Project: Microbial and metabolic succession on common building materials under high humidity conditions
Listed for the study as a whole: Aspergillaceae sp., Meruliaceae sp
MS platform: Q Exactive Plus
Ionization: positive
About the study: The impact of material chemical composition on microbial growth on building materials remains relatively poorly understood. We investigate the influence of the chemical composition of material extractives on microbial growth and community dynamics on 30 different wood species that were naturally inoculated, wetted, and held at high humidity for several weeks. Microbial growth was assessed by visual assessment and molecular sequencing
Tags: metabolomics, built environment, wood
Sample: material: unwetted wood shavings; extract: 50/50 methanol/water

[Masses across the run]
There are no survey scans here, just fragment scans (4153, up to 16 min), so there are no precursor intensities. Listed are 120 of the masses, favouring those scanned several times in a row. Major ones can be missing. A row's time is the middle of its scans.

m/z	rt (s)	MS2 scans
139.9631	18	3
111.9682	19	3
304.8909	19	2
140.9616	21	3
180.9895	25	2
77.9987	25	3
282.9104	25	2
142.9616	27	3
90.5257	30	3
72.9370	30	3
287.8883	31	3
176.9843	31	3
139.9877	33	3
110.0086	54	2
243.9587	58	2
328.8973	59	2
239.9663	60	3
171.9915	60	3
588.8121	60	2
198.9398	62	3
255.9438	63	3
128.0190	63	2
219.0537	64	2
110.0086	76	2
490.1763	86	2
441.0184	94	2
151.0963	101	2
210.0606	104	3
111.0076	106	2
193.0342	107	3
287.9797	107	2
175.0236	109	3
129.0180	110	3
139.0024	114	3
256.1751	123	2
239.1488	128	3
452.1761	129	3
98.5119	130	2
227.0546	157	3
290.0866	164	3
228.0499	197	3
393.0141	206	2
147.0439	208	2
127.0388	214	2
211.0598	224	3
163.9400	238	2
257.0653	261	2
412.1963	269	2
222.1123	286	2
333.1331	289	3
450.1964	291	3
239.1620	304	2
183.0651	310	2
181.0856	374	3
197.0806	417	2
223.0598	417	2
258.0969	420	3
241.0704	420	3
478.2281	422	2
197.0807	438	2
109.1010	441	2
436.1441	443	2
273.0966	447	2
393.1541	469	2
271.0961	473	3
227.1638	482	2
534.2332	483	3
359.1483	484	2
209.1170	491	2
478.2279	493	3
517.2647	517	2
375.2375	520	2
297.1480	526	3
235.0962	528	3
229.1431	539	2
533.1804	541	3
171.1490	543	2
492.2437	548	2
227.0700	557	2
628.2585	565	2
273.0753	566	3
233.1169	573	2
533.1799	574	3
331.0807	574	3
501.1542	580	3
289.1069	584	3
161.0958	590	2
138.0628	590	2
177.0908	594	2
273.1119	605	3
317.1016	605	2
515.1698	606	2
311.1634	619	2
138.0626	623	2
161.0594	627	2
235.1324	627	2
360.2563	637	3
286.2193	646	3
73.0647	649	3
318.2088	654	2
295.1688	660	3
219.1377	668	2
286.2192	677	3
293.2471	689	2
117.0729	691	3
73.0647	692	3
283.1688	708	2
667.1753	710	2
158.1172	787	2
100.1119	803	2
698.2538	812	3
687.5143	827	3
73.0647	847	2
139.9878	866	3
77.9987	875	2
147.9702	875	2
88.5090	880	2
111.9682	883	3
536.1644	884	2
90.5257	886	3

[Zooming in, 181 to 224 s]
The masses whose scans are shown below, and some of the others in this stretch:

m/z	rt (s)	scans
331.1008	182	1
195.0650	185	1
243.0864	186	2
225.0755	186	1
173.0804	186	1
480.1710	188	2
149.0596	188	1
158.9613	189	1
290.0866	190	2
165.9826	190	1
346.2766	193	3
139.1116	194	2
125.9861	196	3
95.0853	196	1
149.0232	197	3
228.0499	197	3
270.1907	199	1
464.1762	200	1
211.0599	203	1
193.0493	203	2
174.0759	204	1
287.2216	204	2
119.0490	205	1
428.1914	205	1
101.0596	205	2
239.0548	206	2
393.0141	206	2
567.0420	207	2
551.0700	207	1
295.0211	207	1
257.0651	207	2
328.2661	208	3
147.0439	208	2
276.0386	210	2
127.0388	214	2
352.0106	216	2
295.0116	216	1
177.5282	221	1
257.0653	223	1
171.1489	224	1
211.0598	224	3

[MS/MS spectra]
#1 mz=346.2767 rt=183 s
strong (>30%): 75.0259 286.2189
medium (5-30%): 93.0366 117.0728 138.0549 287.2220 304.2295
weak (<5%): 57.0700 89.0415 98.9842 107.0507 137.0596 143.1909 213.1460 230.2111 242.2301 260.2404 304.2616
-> Mass differences fit C3H6 to 304.2295. By mass alone: 138.0549 C7H8NO2+. Ranked ion formulas (unconfirmed): C19H40NO2S+ 0.20. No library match.

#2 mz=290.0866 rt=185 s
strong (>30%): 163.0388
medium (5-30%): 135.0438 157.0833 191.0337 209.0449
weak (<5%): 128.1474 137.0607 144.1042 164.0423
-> Likely formula C11H12O8 ([M+NH4]+, ion C11H16NO8+). (p = 0.84).
Possible structures for C11H12O8 [M+NH4]+ (probability): Fukiic acid, O=C(O)C(O)C(O)(Cc1ccc(O)c(O)c1)C(=O)O, p=13% | bicyclo[2.2.1]heptane-2,3,5,6-tetracarboxylic acid, O=C(O)C1C2CC(C1C(=O)O)C(C(=O)O)C2C(=O)O, p=3% | not listed, p=84%
Assigned peaks: m/z 135.0438 C8H7O2+ | m/z 163.0388 C9H7O3+ | m/z 191.0337 C10H7O4+ | m/z 209.0449 C10H9O5+

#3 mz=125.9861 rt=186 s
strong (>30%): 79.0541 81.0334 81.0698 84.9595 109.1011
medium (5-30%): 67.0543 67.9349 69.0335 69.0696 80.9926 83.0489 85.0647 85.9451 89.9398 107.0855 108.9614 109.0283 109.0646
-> No confident formula. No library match.

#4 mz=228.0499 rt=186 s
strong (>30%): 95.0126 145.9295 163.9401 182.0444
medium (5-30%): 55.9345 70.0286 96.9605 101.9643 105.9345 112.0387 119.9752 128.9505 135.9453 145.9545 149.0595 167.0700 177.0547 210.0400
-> Likely formula C9H9NO6 ([M+H]+, ion C9H10NO6+).

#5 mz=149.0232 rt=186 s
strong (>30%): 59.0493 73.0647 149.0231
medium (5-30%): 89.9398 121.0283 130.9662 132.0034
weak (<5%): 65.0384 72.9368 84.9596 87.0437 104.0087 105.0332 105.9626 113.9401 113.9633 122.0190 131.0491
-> Tentative composition C8H5O3+. The call may need more than this one scan.

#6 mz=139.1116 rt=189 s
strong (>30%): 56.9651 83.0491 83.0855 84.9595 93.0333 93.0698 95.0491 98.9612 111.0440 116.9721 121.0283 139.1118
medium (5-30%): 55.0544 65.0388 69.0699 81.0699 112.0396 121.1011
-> Ion formula C9H15O+; adduct and structure open.

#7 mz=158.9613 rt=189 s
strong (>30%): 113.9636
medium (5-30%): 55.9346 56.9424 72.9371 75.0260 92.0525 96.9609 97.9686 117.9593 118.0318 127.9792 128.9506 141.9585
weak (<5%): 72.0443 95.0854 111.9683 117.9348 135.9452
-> Reads as inorganic or metal-containing ion. (p = 0.80)

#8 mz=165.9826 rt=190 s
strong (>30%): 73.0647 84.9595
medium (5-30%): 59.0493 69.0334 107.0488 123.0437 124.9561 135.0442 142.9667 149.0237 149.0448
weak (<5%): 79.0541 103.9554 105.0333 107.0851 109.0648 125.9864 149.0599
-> Reads as inorganic or metal-containing ion. A better scan would help confirm this. (p = 0.78)

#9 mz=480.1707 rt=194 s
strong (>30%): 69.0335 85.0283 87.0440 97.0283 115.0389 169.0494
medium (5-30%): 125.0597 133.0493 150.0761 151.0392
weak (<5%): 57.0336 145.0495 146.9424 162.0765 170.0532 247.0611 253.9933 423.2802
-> Likely formula C19H26O13 ([M+NH4]+, ion C19H30NO13+). (p = 0.94).
Assigned peaks: m/z 69.0335 C4H5O+ | m/z 85.0283 C4H5O2+ | m/z 87.0440 C4H7O2+ | m/z 97.0283 C5H5O2+ | m/z 115.0389 C5H7O3+ | m/z 125.0597 C7H9O2+ | m/z 133.0493 C5H9O4+ | m/z 150.0761 C5H12NO4+ | m/z 151.0392 C8H7O3+ | m/z 169.0494 C8H9O4+

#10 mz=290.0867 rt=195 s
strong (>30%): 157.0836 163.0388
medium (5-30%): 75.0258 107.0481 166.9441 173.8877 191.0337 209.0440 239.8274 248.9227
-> Likely formula C11H12O8 ([M+NH4]+, ion C11H16NO8+). A better scan would help confirm this. (p = 0.88).
Possible structures for C11H12O8 [M+NH4]+ (probability): Fukiic acid, O=C(O)C(O)C(O)(Cc1ccc(O)c(O)c1)C(=O)O, p=20% | not listed, p=80%
Assigned peaks: m/z 107.0481 C7H7O+ | m/z 163.0388 C9H7O3+ | m/z 191.0337 C10H7O4+ | m/z 209.0440 C10H9O5+

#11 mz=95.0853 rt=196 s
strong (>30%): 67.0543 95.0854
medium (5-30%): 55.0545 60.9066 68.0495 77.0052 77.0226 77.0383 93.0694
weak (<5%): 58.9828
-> Ion formula C7H11+; adduct and structure open. (p = 1.00).
Assigned peaks: m/z 55.0545 C4H7+ | m/z 67.0543 C5H7+ | m/z 95.0854 C7H11+ precursor

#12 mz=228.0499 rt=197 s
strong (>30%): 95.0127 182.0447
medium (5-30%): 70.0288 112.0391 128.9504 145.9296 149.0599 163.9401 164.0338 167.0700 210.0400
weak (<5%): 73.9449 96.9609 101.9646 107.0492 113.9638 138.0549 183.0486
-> Likely formula C9H9NO6 ([M+H]+, ion C9H10NO6+). (p = 0.98). Likely class: Carboxylic acids and derivatives.
Possible structures for C9H9NO6 [M+H]+ (probability): 2-(furan-2-carbonylamino)butanedioic acid, O=C(O)CC(NC(=O)c1ccco1)C(=O)O (in silico), p=18% | not listed, p=82%
Assigned peaks: m/z 70.0288 C3H4NO+ | m/z 95.0127 C5H3O2+ | m/z 112.0391 C5H6NO2+ | m/z 164.0338 C8H6NO3+ | m/z 182.0447 C8H8NO4+ | m/z 210.0400 C9H8NO5+

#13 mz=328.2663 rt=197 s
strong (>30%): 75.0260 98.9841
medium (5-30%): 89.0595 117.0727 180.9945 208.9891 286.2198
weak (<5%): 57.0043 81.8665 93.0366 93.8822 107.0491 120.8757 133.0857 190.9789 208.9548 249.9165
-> Mass differences fit C3H6 to 286.2198. By mass alone: 89.0595 C4H9O2+. No confident formula. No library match.

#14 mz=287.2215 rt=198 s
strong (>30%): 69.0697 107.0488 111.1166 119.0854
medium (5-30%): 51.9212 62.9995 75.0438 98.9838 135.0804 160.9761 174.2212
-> C16H30O4, seen as [M+H]+; assigned to 2,2,4-Trimethyl-1,3-pentadienol diisobutyrate, CC(C)C(=O)OCC(C)(C)C(OC(=O)C(C)C)C(C)C. (p = 0.94). Likely class: Carboxylic acids and derivatives.
Possible structures for C16H30O4 [M+H]+ (probability): 2,2,4-Trimethyl-1,3-pentadienol diisobutyrate, CC(C)C(=O)OCC(C)(C)C(OC(=O)C(C)C)C(C)C, p=94% | not listed, p=6%
Assigned peaks: m/z 69.0697 C5H9+ | m/z 75.0438 C3H7O2+ | m/z 107.0488 C7H7O+ | m/z 111.1166 C8H15+ | m/z 119.0854 C9H11+ | m/z 135.0804 C9H11O+

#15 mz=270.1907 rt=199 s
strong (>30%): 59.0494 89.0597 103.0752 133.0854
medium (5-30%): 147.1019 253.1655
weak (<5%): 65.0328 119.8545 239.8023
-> [M+NH4]+ of C11H24O6, probably 2,5,8,11,14-Pentaoxahexadecan-16-ol, COCCOCCOCCOCCOCCO. (p = 0.90). Likely class: Organooxygen compounds.
Possible structures for C11H24O6 [M+NH4]+ (probability): 2,5,8,11,14-Pentaoxahexadecan-16-ol, COCCOCCOCCOCCOCCO, p=90% | not listed, p=10%
Assigned peaks: m/z 59.0494 C3H7O+ | m/z 89.0597 C4H9O2+ | m/z 103.0752 C5H11O2+ from *CCOCCOC | m/z 133.0854 C6H13O3+ | m/z 147.1019 C7H15O3+ from *CCOCCOCCOC | m/z 253.1655 C11H25O6+

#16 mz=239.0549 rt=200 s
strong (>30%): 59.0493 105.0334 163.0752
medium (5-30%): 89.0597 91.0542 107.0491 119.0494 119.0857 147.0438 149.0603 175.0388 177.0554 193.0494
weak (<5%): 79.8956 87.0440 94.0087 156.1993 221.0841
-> Likely formula C11H10O6 ([M+H]+, ion C11H11O6+). (p = 0.98).
Possible structures for C11H10O6 [M+H]+ (probability): 2-benzoyl-2-hydroxybutanedioic acid, O=C(O)CC(O)(C(=O)O)C(=O)c1ccccc1, p=30% | 2-hydroxy-4-oxo-2-phenylpentanedioic acid, O=C(O)C(=O)CC(O)(C(=O)O)c1ccccc1, p=3% | not listed, p=67%
Assigned peaks: m/z 59.0493 C3H7O+ | m/z 91.0542 C7H7+ | m/z 105.0334 C7H5O+ | m/z 107.0491 C7H7O+ | m/z 119.0494 C8H7O+ | m/z 147.0438 C9H7O2+ | m/z 149.0603 C9H9O2+ | m/z 175.0388 C10H7O3+ | m/z 177.0554 C10H9O3+ | m/z 193.0494 C10H9O4+

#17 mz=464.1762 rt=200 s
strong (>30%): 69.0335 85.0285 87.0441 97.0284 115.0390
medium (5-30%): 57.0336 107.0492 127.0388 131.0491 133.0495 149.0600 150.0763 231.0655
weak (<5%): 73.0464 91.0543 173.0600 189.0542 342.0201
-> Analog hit: osmanthuside H | OCC1(O)COC(OCC2OC(OCCc3ccc(O)cc3)C(O)C(O)C2O)C1O | [M+NH4]+ | delta +13.9793 | +O -H2. So [M+NH4]+ of C19H26O12. The formula is firmer than the structure.
Assigned peaks: m/z 57.0336 C3H5O+ | m/z 69.0335 C4H5O+ | m/z 85.0285 C4H5O2+ | m/z 87.0441 C4H7O2+ | m/z 97.0284 C5H5O2+ | m/z 107.0492 C7H7O+ | m/z 115.0390 C5H7O3+ | m/z 127.0388 C6H7O3+ | m/z 131.0491 C9H7O+ | m/z 133.0495 C5H9O4+ | m/z 149.0600 C9H9O2+ | m/z 150.0763 C5H12NO4+ | m/z 173.0600 C11H9O2+ | m/z 189.0542 C11H9O3+ | m/z 231.0655 C13H11O4+

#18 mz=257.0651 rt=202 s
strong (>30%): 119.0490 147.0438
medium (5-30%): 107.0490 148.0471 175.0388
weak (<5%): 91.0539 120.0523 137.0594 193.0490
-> [M+H]+ of C11H12O7, probably Piscidic Acid, O=C(O)C(O)C(O)(Cc1ccc(O)cc1)C(=O)O. (p = 0.72). Likely class: Phenylpropanoic acids.
Possible structures for C11H12O7 [M+H]+ (probability): Piscidic Acid, O=C(O)C(O)C(O)(Cc1ccc(O)cc1)C(=O)O, p=72% | not listed, p=28%
Assigned peaks: m/z 107.0490 C7H7O+ hydroxybenzyl | m/z 119.0490 C8H7O+ | m/z 137.0594 C8H9O2+ | m/z 147.0438 C9H7O2+ | m/z 175.0388 C10H7O3+

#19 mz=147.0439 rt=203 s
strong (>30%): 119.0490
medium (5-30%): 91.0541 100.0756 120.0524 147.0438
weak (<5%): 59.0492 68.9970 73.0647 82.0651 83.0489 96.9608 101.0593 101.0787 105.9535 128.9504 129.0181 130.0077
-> Ion formula C9H7O2+; adduct and structure open. May be an in-source fragment. (p = 0.98).
Assigned peaks: m/z 91.0541 C7H7+ | m/z 119.0490 C8H7O+ | m/z 147.0438 C9H7O2+ precursor

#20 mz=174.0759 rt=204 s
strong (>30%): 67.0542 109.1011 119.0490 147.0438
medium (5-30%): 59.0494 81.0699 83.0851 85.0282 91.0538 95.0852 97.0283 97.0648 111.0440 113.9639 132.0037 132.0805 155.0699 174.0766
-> Tentative composition C7H12NO4+. Some main peaks are unassigned, so the spectrum may be mixed.

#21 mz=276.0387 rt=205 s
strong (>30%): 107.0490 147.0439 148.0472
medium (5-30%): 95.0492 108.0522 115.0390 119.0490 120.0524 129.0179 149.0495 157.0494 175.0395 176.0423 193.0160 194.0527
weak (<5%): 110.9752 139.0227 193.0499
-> By mass alone: 115.0390 C5H7O3+, 95.0492 C6H7O+. No confident formula. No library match.

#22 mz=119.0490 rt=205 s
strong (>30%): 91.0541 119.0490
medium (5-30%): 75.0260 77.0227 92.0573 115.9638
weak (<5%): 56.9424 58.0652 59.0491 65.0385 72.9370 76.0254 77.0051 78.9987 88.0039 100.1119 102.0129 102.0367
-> Likely formula C8H6O ([M+H]+, ion C8H7O+). A better scan would help confirm this. (p = 0.81).
Possible structures (probability): Benzofuran, c1ccc2occc2c1 as [M+H]+, p=19% | Phenylacetic acid, O=C(O)Cc1ccccc1 as [M+H-H2O]+, p=3% | not listed, p=78%
Assigned peaks: m/z 91.0541 C7H7+ | m/z 119.0490 C8H7O+ precursor

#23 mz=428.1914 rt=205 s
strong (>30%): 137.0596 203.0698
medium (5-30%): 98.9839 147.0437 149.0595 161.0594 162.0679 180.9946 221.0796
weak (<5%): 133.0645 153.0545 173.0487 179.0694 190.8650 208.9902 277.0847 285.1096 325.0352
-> Likely formula C20H26O9 ([M+NH4]+, ion C20H30NO9+). (p = 0.97).
Possible structures for C20H26O9 [M+NH4]+ (probability): COc1cc(C(O)C(CO)Oc2ccc(C(O)C(O)CO)cc2OC)ccc1O, p=49% | not listed, p=51%
Assigned peaks: m/z 137.0596 C8H9O2+ | m/z 147.0437 C9H7O2+ | m/z 149.0595 C9H9O2+ | m/z 153.0545 C8H9O3+ | m/z 161.0594 C10H9O2+ | m/z 203.0698 C12H11O3+ | m/z 221.0796 C12H13O4+

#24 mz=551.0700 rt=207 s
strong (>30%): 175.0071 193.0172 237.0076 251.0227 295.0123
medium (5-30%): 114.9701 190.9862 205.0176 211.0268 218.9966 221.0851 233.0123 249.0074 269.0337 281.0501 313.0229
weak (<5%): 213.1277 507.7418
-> Ranked ion formulas (unconfirmed): C20H25O14P2+ 0.85. Under C20H25O14P2+: fragment formulas: 313.0229 C9H15O8P2+, 295.0123 C9H13O7P2+, 269.0337 C8H15O6P2+, 251.0227 C8H13O5P2+, 233.0123 C8H11O4P2+, 218.9966 C7H9O4P2+, 213.1277 C15H17O+, 205.0176 C7H11O3P2+, 193.0172 C6H11O3P2+, 190.9862 C2H9O6P2+, 114.9701 H5O3P2+. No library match.

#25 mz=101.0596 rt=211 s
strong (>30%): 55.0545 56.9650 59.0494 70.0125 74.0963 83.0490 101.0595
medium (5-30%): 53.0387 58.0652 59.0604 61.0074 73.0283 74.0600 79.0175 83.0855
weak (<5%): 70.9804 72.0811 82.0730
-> Ion formula C5H9O2+; adduct and structure open. May be an in-source fragment. (p = 1.00).
Assigned peaks: m/z 53.0387 C4H5+ | m/z 55.0545 C4H7+ | m/z 59.0494 C3H7O+ | m/z 73.0283 C3H5O2+ | m/z 83.0490 C5H7O+ | m/z 101.0595 C5H9O2+ precursor

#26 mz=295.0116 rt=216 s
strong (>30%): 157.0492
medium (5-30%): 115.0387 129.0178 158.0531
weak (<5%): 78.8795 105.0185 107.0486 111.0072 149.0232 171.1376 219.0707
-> Ranked ion formulas (unconfirmed): C9H11O9S+ 0.88. If right, neutral C9H10O9S, [M+H]+. Under C9H11O9S+: assigned product ions: 157.0492 C7H9O4+, 149.0232 C8H5O3+, 129.0178 C5H5O4+, 115.0387 C5H7O3+. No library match.

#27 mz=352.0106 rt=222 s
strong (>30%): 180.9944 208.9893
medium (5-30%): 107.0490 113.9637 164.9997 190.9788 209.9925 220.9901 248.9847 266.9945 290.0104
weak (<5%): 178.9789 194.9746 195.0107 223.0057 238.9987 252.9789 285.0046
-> By mass alone: 107.0490 C7H7O+. No confident formula. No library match.

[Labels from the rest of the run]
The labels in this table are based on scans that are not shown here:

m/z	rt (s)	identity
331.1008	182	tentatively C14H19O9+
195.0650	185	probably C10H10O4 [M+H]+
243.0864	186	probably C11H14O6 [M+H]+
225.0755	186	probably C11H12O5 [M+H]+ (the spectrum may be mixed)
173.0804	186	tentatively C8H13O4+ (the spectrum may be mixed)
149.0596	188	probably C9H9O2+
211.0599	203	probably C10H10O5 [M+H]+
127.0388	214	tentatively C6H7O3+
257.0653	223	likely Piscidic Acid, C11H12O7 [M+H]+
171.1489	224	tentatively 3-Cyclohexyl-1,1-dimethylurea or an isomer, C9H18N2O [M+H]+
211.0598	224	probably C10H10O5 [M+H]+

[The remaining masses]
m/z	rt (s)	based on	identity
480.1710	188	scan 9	probably C19H26O13 [M+NH4]+
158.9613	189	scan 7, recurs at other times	probably an inorganic or metal-containing ion (perhaps background, or a peak's tail)
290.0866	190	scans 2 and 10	probably C11H12O8 [M+NH4]+
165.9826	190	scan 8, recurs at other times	probably an inorganic or metal-containing ion (perhaps background, or a peak's tail)
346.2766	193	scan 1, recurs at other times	unassigned (perhaps background, or a peak's tail)
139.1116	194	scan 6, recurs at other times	probably C9H15O+ (perhaps background, or a peak's tail)
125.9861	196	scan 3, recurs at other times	unassigned (perhaps background, or a peak's tail)
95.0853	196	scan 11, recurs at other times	C7H11+ (perhaps background, or a peak's tail)
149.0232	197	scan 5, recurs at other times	tentatively C8H5O3+ (perhaps background, or a peak's tail)
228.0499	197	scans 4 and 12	probably C9H9NO6 [M+H]+
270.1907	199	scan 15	likely 2,5,8,11,14-Pentaoxahexadecan-16-ol, C11H24O6 [M+NH4]+, usually a lab contaminant
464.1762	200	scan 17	probably C19H26O12 [M+NH4]+
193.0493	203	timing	probably [M+H-H2O]+ of the molecule that gives 211.0599 (C10H10O5)
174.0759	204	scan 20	tentatively C7H12NO4+ (the spectrum may be mixed)
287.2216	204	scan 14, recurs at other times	2,2,4-Trimethyl-1,3-pentadienol diisobutyrate, C16H30O4 [M+H]+, usually a lab contaminant (perhaps background, or a peak's tail)
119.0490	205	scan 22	probably C8H6O [M+H]+
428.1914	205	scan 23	probably C20H26O9 [M+NH4]+
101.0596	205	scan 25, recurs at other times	C5H9O2+ (perhaps background, or a peak's tail)
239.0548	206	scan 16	probably C11H10O6 [M+H]+
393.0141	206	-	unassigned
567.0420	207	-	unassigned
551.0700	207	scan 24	unassigned
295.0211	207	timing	probably [M+K]+ of the molecule that gives 257.0651 (likely Piscidic Acid)
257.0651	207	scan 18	likely Piscidic Acid, C11H12O7 [M+H]+
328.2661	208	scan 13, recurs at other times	unassigned (perhaps background, or a peak's tail)
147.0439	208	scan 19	probably C9H7O2+
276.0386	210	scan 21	unassigned
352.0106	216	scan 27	unassigned
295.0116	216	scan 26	unassigned
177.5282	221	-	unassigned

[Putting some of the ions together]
- At 203 s, 2 masses probably come from one molecule, C10H10O5: 211.0599 [M+H]+ and 193.0493 [M+H-H2O]+.
- At 207 s, 2 masses probably come from one molecule, likely Piscidic Acid (C11H12O7): 257.0651 [M+H]+ and 295.0211 [M+K]+.